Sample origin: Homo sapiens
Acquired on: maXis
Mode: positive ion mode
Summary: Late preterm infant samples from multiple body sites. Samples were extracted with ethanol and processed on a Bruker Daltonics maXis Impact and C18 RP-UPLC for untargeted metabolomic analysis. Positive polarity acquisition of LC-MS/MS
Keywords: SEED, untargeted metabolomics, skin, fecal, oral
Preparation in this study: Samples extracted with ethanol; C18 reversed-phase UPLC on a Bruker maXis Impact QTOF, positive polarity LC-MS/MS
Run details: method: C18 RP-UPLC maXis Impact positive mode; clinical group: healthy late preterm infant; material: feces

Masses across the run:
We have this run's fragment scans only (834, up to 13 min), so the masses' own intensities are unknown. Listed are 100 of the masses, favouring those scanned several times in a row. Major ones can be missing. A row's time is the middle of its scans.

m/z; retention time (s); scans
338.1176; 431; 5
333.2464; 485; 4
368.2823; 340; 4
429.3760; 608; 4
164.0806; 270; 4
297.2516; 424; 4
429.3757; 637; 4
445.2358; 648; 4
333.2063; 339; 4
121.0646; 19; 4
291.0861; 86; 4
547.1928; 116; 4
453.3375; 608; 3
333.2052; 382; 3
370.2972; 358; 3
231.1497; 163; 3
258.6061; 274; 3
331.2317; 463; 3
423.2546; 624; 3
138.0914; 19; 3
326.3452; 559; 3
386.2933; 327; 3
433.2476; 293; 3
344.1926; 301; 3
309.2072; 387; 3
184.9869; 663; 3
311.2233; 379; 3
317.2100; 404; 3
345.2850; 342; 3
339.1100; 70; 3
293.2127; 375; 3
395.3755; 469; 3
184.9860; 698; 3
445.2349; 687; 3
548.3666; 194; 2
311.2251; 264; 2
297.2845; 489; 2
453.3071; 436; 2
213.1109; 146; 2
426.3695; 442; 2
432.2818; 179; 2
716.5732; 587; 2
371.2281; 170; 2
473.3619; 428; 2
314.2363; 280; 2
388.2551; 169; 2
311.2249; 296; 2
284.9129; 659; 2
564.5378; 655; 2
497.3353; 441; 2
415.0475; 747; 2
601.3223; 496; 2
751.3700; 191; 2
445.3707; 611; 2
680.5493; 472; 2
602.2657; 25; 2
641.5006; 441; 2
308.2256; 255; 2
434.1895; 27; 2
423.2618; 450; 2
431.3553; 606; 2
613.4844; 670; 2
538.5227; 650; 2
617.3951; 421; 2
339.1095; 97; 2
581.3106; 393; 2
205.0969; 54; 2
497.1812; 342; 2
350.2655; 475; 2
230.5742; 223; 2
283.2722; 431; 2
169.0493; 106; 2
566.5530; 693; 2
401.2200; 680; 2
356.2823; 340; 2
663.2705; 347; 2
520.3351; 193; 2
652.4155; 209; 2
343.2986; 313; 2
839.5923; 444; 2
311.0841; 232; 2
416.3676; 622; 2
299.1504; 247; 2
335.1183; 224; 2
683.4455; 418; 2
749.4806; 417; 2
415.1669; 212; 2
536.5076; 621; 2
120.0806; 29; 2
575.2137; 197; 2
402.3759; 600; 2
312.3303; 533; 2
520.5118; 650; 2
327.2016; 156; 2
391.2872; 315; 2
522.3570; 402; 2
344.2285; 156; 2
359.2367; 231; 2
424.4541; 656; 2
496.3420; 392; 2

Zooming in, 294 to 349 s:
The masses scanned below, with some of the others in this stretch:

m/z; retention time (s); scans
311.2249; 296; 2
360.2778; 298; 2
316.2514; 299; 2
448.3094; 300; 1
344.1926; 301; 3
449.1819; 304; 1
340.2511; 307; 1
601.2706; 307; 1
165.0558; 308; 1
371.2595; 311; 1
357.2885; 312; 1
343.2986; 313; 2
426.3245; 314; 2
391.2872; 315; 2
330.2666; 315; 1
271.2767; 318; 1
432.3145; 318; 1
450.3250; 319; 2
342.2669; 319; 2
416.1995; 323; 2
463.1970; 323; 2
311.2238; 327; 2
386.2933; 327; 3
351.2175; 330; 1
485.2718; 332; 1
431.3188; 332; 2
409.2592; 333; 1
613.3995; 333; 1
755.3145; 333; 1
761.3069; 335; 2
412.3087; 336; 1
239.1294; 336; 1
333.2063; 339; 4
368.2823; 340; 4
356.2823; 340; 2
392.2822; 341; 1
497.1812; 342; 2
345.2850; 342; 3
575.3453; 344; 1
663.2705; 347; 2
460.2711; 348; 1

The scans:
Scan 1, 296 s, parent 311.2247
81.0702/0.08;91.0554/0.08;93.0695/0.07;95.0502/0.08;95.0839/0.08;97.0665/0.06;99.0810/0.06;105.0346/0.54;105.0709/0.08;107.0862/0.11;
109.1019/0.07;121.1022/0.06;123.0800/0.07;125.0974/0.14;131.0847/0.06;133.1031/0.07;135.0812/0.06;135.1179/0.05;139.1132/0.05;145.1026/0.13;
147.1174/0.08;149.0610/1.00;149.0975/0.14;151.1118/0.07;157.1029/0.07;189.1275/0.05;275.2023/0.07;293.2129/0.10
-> Best ion formula, uncertain: C18H31O4+.
Annotated peaks: 81.0702 = C6H9+; 91.0554 = C7H7+; 93.0695 = C7H9+; 95.0502 = C6H7O+; 95.0839 = C7H11+; 97.0665 = C6H9O+; 99.0810 = C6H11O+; 105.0346 = C7H5O+; 105.0709 = C8H9+; 107.0862 = C8H11+; 109.1019 = C8H13+; 121.1022 = C9H13+; 123.0800 = C8H11O+; 125.0974 = C8H13O+; 131.0847 = C10H11+; 133.1031 = C10H13+; 135.0812 = C9H11O+; 135.1179 = C10H15+; 139.1132 = C9H15O+; 145.1026 = C11H13+; 147.1174 = C11H15+; 149.0610 = C9H9O2+; 149.0975 = C10H13O+; 151.1118 = C10H15O+; 157.1029 = C12H13+; 275.2023 = C18H27O2+; 293.2129 = C18H29O3+

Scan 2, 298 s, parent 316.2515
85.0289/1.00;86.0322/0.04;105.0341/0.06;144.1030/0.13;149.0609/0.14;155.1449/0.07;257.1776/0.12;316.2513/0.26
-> Lipid: CAR 10:0 (C17H33NO4, [M+H]+).
Annotated peaks: 85.0289 = C4H5O2+; 105.0341 = C7H5O+; 144.1030 = C7H14NO2+; 149.0609 = C9H9O2+; 155.1449 = C10H19O+; 257.1776 = C14H25O4+; 316.2513 = precursor

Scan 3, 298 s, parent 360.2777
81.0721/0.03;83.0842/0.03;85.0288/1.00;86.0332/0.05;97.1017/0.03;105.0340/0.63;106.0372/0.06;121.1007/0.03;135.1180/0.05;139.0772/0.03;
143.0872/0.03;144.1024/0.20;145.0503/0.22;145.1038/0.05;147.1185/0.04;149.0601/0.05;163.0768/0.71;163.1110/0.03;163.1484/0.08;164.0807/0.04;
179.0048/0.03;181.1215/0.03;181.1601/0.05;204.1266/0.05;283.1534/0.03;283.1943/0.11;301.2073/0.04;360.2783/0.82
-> CAR 12:0;O, C19H37NO5, [M+H]+; acylcarnitine by its class-specific fragments.
Annotated peaks: 85.0288 = C4H5O2+; 105.0340 = C7H5O+; 135.1180 = C10H15+; 144.1024 = C7H14NO2+; 145.0503 = C6H9O4+; 149.0601 = C9H9O2+; 163.0768 = C10H11O2+; 163.1484 = C12H19+; 181.1601 = C12H21O+; 283.1943 = C16H27O4+; 360.2783 = precursor

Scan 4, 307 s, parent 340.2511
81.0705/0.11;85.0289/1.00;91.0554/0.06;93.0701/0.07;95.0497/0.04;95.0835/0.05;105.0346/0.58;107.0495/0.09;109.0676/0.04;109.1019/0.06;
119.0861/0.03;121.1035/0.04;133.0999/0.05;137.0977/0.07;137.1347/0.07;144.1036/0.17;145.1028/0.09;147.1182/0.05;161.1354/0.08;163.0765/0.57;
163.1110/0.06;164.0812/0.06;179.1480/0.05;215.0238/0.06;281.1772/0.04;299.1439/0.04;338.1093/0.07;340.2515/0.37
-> [M+H]+ of CAR 12:2, C19H33NO4 (rule-based lipid annotation). Double-bond position and branching are not determined.
Annotated peaks: 81.0705 = C6H9+; 85.0289 = C4H5O2+; 91.0554 = C7H7+; 93.0701 = C7H9+; 105.0346 = C7H5O+; 107.0495 = C7H7O+; 109.1019 = C8H13+; 133.0999 = C10H13+; 137.0977 = C9H13O+; 137.1347 = C10H17+; 144.1036 = C7H14NO2+; 145.1028 = C11H13+; 147.1182 = C11H15+; 163.0765 = C10H11O2+; 163.1110 = C11H15O+; 281.1772 = C16H25O4+; 340.2515 = precursor

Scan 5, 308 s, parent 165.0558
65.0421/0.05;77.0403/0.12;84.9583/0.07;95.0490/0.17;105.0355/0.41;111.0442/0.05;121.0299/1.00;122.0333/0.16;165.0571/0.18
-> The ion is C9H9O3+.
Annotated peaks: 77.0403 = C6H5+; 95.0490 = C6H7O+; 105.0355 = C7H5O+; 111.0442 = C6H7O2+; 121.0299 = C7H5O2+

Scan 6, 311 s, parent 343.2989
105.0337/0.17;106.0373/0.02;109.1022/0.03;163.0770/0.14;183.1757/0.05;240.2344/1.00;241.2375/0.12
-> The ion is C19H39N2O3+. Likely class: Carboxylic acids and derivatives.
Annotated peaks: 105.0337 = C7H5O+; 163.0770 = C10H11O2+; 183.1757 = C12H23O+; 240.2344 = C15H30NO+

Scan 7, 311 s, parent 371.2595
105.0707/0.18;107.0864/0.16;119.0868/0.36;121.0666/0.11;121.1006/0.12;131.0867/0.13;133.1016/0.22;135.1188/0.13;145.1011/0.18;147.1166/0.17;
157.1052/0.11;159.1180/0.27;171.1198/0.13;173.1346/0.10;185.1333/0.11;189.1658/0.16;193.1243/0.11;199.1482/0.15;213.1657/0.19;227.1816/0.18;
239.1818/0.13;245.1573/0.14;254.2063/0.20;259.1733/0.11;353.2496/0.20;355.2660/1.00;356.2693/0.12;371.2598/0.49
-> Level 3: related to the [M+H-2H2O]+ ion of cholic acid, CC(CCC(=O)O)C1CCC2C3C(O)CC4CC(O)CCC4(C)C3CC(O)C12C, with -H2 (-2.0157 Da). Ion formula C24H35O3+. The scaffold is a hypothesis.
Annotated peaks: 105.0707 = C8H9+; 107.0864 = C8H11+; 119.0868 = C9H11+; 121.1006 = C9H13+; 131.0867 = C10H11+; 133.1016 = C10H13+; 135.1188 = C10H15+; 145.1011 = C11H13+; 147.1166 = C11H15+; 159.1180 = C12H15+; 173.1346 = C13H17+; 185.1333 = C14H17+; 193.1243 = C12H17O2+; 199.1482 = C15H19+; 213.1657 = C16H21+; 227.1816 = C17H23+; 239.1818 = C18H23+; 353.2496 = C24H33O2+; 371.2598 = precursor

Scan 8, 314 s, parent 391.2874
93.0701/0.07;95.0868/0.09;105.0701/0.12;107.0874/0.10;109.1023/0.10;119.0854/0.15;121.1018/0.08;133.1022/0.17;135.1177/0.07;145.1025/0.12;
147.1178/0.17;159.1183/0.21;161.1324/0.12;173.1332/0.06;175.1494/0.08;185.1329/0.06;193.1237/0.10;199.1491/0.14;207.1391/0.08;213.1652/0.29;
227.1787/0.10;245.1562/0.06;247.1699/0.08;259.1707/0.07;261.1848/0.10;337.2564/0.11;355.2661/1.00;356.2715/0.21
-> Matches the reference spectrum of cholic acid. Formula C24H40O5, ion [M+H-H2O]+, structure CC(CCC(=O)O)C1CCC2C3C(O)CC4CC(O)CCC4(C)C3CC(O)C12C. Could also be CC(CCC(=O)O)C1CCC2(O)C3C(O)CC4CC(O)CCC4(C)C3CCC12C. (Steroids and steroid derivatives).
Annotated peaks: 95.0868 = C7H11+; 105.0701 = C8H9+; 107.0874 = C8H11+; 109.1023 = C8H13+; 119.0854 = C9H11+; 121.1018 = C9H13+; 133.1022 = C10H13+; 135.1177 = C10H15+; 145.1025 = C11H13+; 147.1178 = C11H15+; 159.1183 = C12H15+; 161.1324 = C12H17+; 173.1332 = C13H17+; 175.1494 = C13H19+; 185.1329 = C14H17+; 193.1237 = C12H17O2+; 199.1491 = C15H19+; 207.1391 = C13H19O2+; 213.1652 = C16H21+; 227.1787 = C17H23+; 245.1562 = C16H21O2+; 247.1699 = C16H23O2+; 259.1707 = C17H23O2+; 261.1848 = C17H25O2+; 337.2564 = C24H33O+; 355.2661 = C24H35O2+

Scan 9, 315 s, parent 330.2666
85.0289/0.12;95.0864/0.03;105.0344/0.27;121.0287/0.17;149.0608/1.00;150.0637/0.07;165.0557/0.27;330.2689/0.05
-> The ion is C18H36NO4+.
Annotated peaks: 85.0289 = C4H5O2+; 105.0344 = C7H5O+; 121.0287 = C7H5O2+; 149.0608 = C9H9O2+

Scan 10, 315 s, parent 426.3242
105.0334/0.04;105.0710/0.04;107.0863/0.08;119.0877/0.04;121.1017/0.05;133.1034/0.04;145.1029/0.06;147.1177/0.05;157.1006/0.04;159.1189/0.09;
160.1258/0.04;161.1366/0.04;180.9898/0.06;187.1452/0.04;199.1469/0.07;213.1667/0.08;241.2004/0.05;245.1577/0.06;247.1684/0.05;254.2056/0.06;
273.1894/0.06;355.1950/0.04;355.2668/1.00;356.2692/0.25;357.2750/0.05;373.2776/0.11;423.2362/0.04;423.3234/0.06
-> Elutes with scan 8, and the two masses fit one molecule, C24H40O5, as [M+H-H2O]+ there and [M+NH4]+ here. Level 3: C24H40O5 | [M+NH4]+ | cholic acid or isomer | CC(CCC(=O)O)C1CCC2C3C(O)CC4CC(O)CCC4(C)C3CC(O)C12C.
Annotated peaks: 105.0710 = C8H9+; 107.0863 = C8H11+; 119.0877 = C9H11+; 121.1017 = C9H13+; 145.1029 = C11H13+; 147.1177 = C11H15+; 159.1189 = C12H15+; 199.1469 = C15H19+; 213.1667 = C16H21+; 355.2668 = C24H35O2+; 373.2776 = C24H37O3+

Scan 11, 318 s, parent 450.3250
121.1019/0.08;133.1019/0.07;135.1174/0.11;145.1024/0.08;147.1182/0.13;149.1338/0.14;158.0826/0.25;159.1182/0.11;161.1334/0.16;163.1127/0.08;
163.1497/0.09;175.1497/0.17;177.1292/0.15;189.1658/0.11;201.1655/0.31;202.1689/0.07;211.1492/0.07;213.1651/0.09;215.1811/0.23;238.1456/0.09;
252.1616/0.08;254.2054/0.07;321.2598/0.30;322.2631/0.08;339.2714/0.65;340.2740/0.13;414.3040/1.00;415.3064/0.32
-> Glycoursodeoxycholic acid, C26H43NO5, [M+H]+, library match (level 2). SMILES C1CC2(C)C(CC1O)CC(O)C1C2CCC2(C)C(C(C)CCC(=O)NCC(=O)O)CCC12 Alternative with the same formula: glycodeoxycholic acid (CC(CCC(=O)NCC(=O)O)C1CCC2C3CCC4CC(O)CCC4(C)C3CC(O)C12C).
Annotated peaks: 121.1019 = C9H13+; 133.1019 = C10H13+; 135.1174 = C10H15+; 145.1024 = C11H13+; 147.1182 = C11H15+; 149.1338 = C11H17+; 158.0826 = C7H12NO3+; 159.1182 = C12H15+; 161.1334 = C12H17+; 163.1127 = C11H15O+; 163.1497 = C12H19+; 175.1497 = C13H19+; 177.1292 = C12H17O+; 189.1658 = C14H21+; 201.1655 = C15H21+; 211.1492 = C16H19+; 213.1651 = C16H21+; 215.1811 = C16H23+; 238.1456 = C13H20NO3+; 252.1616 = C14H22NO3+; 321.2598 = C24H33+; 339.2714 = C24H35O+; 414.3040 = C26H40NO3+

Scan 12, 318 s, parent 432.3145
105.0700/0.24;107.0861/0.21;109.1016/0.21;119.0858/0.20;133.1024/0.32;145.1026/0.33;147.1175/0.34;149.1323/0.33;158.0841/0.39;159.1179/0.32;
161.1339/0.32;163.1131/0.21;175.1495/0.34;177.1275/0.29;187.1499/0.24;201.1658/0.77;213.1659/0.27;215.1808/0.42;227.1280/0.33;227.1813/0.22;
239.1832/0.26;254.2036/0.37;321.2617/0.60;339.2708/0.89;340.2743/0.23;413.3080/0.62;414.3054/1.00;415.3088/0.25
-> Appears at about the same time as scan 11, and the two masses fit one molecule, C26H43NO5, as [M+H]+ there and [M+H-H2O]+ here. So this ion is probably C26H42NO4+.
Annotated peaks: 105.0700 = C8H9+; 107.0861 = C8H11+; 109.1016 = C8H13+; 119.0858 = C9H11+; 133.1024 = C10H13+; 145.1026 = C11H13+; 147.1175 = C11H15+; 149.1323 = C11H17+; 159.1179 = C12H15+; 161.1339 = C12H17+; 163.1131 = C11H15O+; 175.1495 = C13H19+; 177.1275 = C12H17O+; 187.1499 = C14H19+; 201.1658 = C15H21+; 213.1659 = C16H21+; 215.1808 = C16H23+; 227.1280 = C12H19O4+; 227.1813 = C17H23+; 321.2617 = C24H33+; 339.2708 = C24H35O+; 414.3054 = C26H40NO3+

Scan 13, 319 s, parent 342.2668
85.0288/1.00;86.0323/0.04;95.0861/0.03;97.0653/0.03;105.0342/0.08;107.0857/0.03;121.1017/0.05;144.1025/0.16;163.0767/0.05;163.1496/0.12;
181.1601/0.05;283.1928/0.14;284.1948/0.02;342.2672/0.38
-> Level 3: CAR 12:1 | C19H35NO4 | [M+H]+.
Annotated peaks: 85.0288 = C4H5O2+; 105.0342 = C7H5O+; 121.1017 = C9H13+; 144.1025 = C7H14NO2+; 163.0767 = C10H11O2+; 163.1496 = C12H19+; 181.1601 = C12H21O+; 283.1928 = C16H27O4+; 342.2672 = precursor

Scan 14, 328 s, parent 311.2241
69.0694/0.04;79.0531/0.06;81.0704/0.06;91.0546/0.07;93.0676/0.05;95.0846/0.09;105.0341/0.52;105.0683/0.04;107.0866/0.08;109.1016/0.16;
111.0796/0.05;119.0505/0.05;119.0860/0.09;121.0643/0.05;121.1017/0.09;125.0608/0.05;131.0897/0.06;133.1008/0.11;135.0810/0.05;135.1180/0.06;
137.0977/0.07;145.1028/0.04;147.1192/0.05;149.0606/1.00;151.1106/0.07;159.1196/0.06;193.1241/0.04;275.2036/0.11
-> The ion is C18H31O4+.
Annotated peaks: 69.0694 = C5H9+; 79.0531 = C6H7+; 81.0704 = C6H9+; 91.0546 = C7H7+; 95.0846 = C7H11+; 105.0341 = C7H5O+; 105.0683 = C8H9+; 107.0866 = C8H11+; 109.1016 = C8H13+; 111.0796 = C7H11O+; 119.0505 = C8H7O+; 119.0860 = C9H11+; 121.0643 = C8H9O+; 121.1017 = C9H13+; 125.0608 = C7H9O2+; 133.1008 = C10H13+; 135.0810 = C9H11O+; 135.1180 = C10H15+; 137.0977 = C9H13O+; 145.1028 = C11H13+; 149.0606 = C9H9O2+; 151.1106 = C10H15O+; 193.1241 = C12H17O2+; 275.2036 = C18H27O2+

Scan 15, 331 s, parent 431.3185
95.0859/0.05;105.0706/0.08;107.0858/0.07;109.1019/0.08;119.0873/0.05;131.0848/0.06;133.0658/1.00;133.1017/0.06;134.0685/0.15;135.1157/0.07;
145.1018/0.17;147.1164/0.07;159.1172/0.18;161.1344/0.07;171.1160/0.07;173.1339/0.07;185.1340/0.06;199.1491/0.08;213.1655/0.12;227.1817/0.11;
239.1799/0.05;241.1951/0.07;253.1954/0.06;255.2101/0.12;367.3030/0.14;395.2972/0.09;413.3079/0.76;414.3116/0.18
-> The ion is C27H43O4+. Likely class: Steroids and steroid derivatives.
Annotated peaks: 95.0859 = C7H11+; 105.0706 = C8H9+; 107.0858 = C8H11+; 109.1019 = C8H13+; 119.0873 = C9H11+; 131.0848 = C10H11+; 133.0658 = C9H9O+; 133.1017 = C10H13+; 135.1157 = C10H15+; 145.1018 = C11H13+; 147.1164 = C11H15+; 159.1172 = C12H15+; 161.1344 = C12H17+; 171.1160 = C13H15+; 173.1339 = C13H17+; 185.1340 = C14H17+; 199.1491 = C15H19+; 213.1655 = C16H21+; 227.1817 = C17H23+; 239.1799 = C18H23+; 241.1951 = C18H25+; 253.1954 = C19H25+; 255.2101 = C19H27+; 367.3030 = C26H39O+; 395.2972 = C27H39O2+; 413.3079 = C27H41O3+

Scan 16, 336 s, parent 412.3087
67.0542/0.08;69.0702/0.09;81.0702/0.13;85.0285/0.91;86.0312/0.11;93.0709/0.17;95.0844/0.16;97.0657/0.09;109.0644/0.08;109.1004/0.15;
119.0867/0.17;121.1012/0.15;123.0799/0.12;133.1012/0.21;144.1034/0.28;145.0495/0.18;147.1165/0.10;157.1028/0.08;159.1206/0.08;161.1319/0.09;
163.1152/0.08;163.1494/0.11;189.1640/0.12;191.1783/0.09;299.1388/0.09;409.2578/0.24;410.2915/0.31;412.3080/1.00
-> [M+H]+ of CAR 16:2;O, C23H41NO5 (rule-based lipid annotation). The places of the oxygens and of any double bond are not determined.
Annotated peaks: 67.0542 = C5H7+; 69.0702 = C5H9+; 81.0702 = C6H9+; 85.0285 = C4H5O2+; 93.0709 = C7H9+; 95.0844 = C7H11+; 97.0657 = C6H9O+; 109.0644 = C7H9O+; 109.1004 = C8H13+; 119.0867 = C9H11+; 121.1012 = C9H13+; 123.0799 = C8H11O+; 133.1012 = C10H13+; 144.1034 = C7H14NO2+; 145.0495 = C6H9O4+; 147.1165 = C11H15+; 157.1028 = C12H13+; 161.1319 = C12H17+; 163.1494 = C12H19+; 189.1640 = C14H21+; 191.1783 = C14H23+; 412.3080 = precursor

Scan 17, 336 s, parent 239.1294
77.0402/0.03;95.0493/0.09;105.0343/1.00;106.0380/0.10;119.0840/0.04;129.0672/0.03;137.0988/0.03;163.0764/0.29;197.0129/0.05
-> Likely formula C13H18O4 ([M+H]+, ion C13H19O4+). Likely class: Benzene and substituted derivatives.
Structure candidates for C13H18O4 [M+H]+, most likely first: 1-(2-hydroxypropoxy)propan-2-yl benzoate, CC(O)COCC(C)OC(=O)c1ccccc1, p=12%; 3-(3-hydroxypropoxy)propyl benzoate, O=C(OCCCOCCCO)c1ccccc1, p=9%; 2-(2-hydroxypropoxy)propyl benzoate, CC(O)COC(C)COC(=O)c1ccccc1, p=8%; 1-(1-hydroxypropan-2-yloxy)propan-2-yl benzoate, CC(CO)OCC(C)OC(=O)c1ccccc1, p=5%; 2-(1-hydroxypropan-2-yloxy)propyl benzoate, CC(CO)OC(C)COC(=O)c1ccccc1, p=4%; not listed, p=62%
Annotated peaks: 95.0493 = C6H7O+; 105.0343 = C7H5O+; 163.0764 = C10H11O2+

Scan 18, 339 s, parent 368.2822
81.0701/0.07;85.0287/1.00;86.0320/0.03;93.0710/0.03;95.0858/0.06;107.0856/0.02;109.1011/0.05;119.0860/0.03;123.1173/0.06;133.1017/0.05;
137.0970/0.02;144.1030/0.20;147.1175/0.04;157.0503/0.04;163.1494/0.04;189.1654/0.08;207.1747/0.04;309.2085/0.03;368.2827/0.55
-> Lipid: CAR 14:2 (C21H37NO4, [M+H]+).
Annotated peaks: 81.0701 = C6H9+; 85.0287 = C4H5O2+; 95.0858 = C7H11+; 109.1011 = C8H13+; 123.1173 = C9H15+; 133.1017 = C10H13+; 144.1030 = C7H14NO2+; 189.1654 = C14H21+; 368.2827 = precursor

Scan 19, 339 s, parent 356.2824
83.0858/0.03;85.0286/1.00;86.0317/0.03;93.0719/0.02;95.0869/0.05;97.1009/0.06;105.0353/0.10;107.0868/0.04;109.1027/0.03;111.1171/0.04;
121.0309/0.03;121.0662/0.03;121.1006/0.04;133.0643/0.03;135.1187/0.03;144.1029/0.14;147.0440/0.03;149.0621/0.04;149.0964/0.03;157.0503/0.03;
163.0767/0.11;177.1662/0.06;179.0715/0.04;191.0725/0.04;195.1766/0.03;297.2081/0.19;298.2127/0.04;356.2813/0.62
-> Fragments are those of a acylcarnitine. Mass fits CAR 13:1, C20H37NO4, as [M+H]+.
Annotated peaks: 85.0286 = C4H5O2+; 95.0869 = C7H11+; 97.1009 = C7H13+; 105.0353 = C7H5O+; 121.1006 = C9H13+; 144.1029 = C7H14NO2+; 163.0767 = C10H11O2+; 177.1662 = C13H21+; 297.2081 = C17H29O4+; 356.2813 = precursor

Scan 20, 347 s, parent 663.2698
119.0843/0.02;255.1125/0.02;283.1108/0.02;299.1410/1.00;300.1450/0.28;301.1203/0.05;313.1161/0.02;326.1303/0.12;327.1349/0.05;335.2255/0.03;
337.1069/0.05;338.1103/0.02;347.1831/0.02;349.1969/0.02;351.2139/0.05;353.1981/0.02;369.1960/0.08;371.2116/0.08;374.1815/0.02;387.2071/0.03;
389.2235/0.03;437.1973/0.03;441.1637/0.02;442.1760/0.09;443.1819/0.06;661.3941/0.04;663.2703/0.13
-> No formula scored well. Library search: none.

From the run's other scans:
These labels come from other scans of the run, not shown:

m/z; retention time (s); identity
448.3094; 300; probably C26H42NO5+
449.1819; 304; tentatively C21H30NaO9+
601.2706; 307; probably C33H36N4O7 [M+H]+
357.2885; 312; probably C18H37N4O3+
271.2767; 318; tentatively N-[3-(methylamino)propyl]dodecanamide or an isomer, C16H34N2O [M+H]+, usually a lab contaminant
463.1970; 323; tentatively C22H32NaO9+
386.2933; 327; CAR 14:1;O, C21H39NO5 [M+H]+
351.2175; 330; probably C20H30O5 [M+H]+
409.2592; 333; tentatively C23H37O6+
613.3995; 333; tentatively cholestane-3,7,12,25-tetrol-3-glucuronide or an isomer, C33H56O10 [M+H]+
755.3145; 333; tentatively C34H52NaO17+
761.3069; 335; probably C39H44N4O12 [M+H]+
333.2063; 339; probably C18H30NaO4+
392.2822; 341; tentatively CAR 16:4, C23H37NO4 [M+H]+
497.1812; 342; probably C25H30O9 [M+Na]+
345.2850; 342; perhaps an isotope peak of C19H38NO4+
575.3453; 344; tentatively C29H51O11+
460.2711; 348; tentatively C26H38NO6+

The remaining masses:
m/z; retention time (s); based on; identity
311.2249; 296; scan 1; tentatively C18H31O4+
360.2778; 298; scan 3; CAR 12:0;O, C19H37NO5 [M+H]+
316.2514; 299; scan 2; CAR 10:0, C17H33NO4 [M+H]+
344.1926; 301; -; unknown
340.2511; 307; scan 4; CAR 12:2, C19H33NO4 [M+H]+
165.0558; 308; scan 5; C9H9O3+
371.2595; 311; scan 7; C24H35O3+
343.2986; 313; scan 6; C19H39N2O3+
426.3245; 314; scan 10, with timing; probably [M+NH4]+ of the molecule that gives 391.2872 (putatively cholic acid or an isomer)
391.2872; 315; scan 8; putatively cholic acid or an isomer, C24H40O5 [M+H-H2O]+
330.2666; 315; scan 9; C18H36NO4+
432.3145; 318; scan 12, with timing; probably [M+H-H2O]+ of the molecule that gives 450.3250 (putatively Glycoursodeoxycholic acid or an isomer)
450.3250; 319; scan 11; putatively Glycoursodeoxycholic acid or an isomer, C26H43NO5 [M+H]+
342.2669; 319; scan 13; CAR 12:1, C19H35NO4 [M+H]+
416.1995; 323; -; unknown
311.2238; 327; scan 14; C18H31O4+
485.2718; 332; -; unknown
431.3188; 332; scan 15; C27H43O4+
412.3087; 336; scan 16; CAR 16:2;O, C23H41NO5 [M+H]+
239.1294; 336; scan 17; probably C13H18O4 [M+H]+
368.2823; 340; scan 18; CAR 14:2, C21H37NO4 [M+H]+
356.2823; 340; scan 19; CAR 13:1, C20H37NO4 [M+H]+
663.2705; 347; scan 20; unknown

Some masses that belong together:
- At 315 s, 2 masses probably come from one molecule, putatively cholic acid or an isomer (C24H40O5): 391.2872 [M+H-H2O]+ and 426.3245 [M+NH4]+.
- At 319 s, 2 masses probably come from one molecule, putatively Glycoursodeoxycholic acid or an isomer (C26H43NO5): 450.3250 [M+H]+ and 432.3145 [M+H-H2O]+.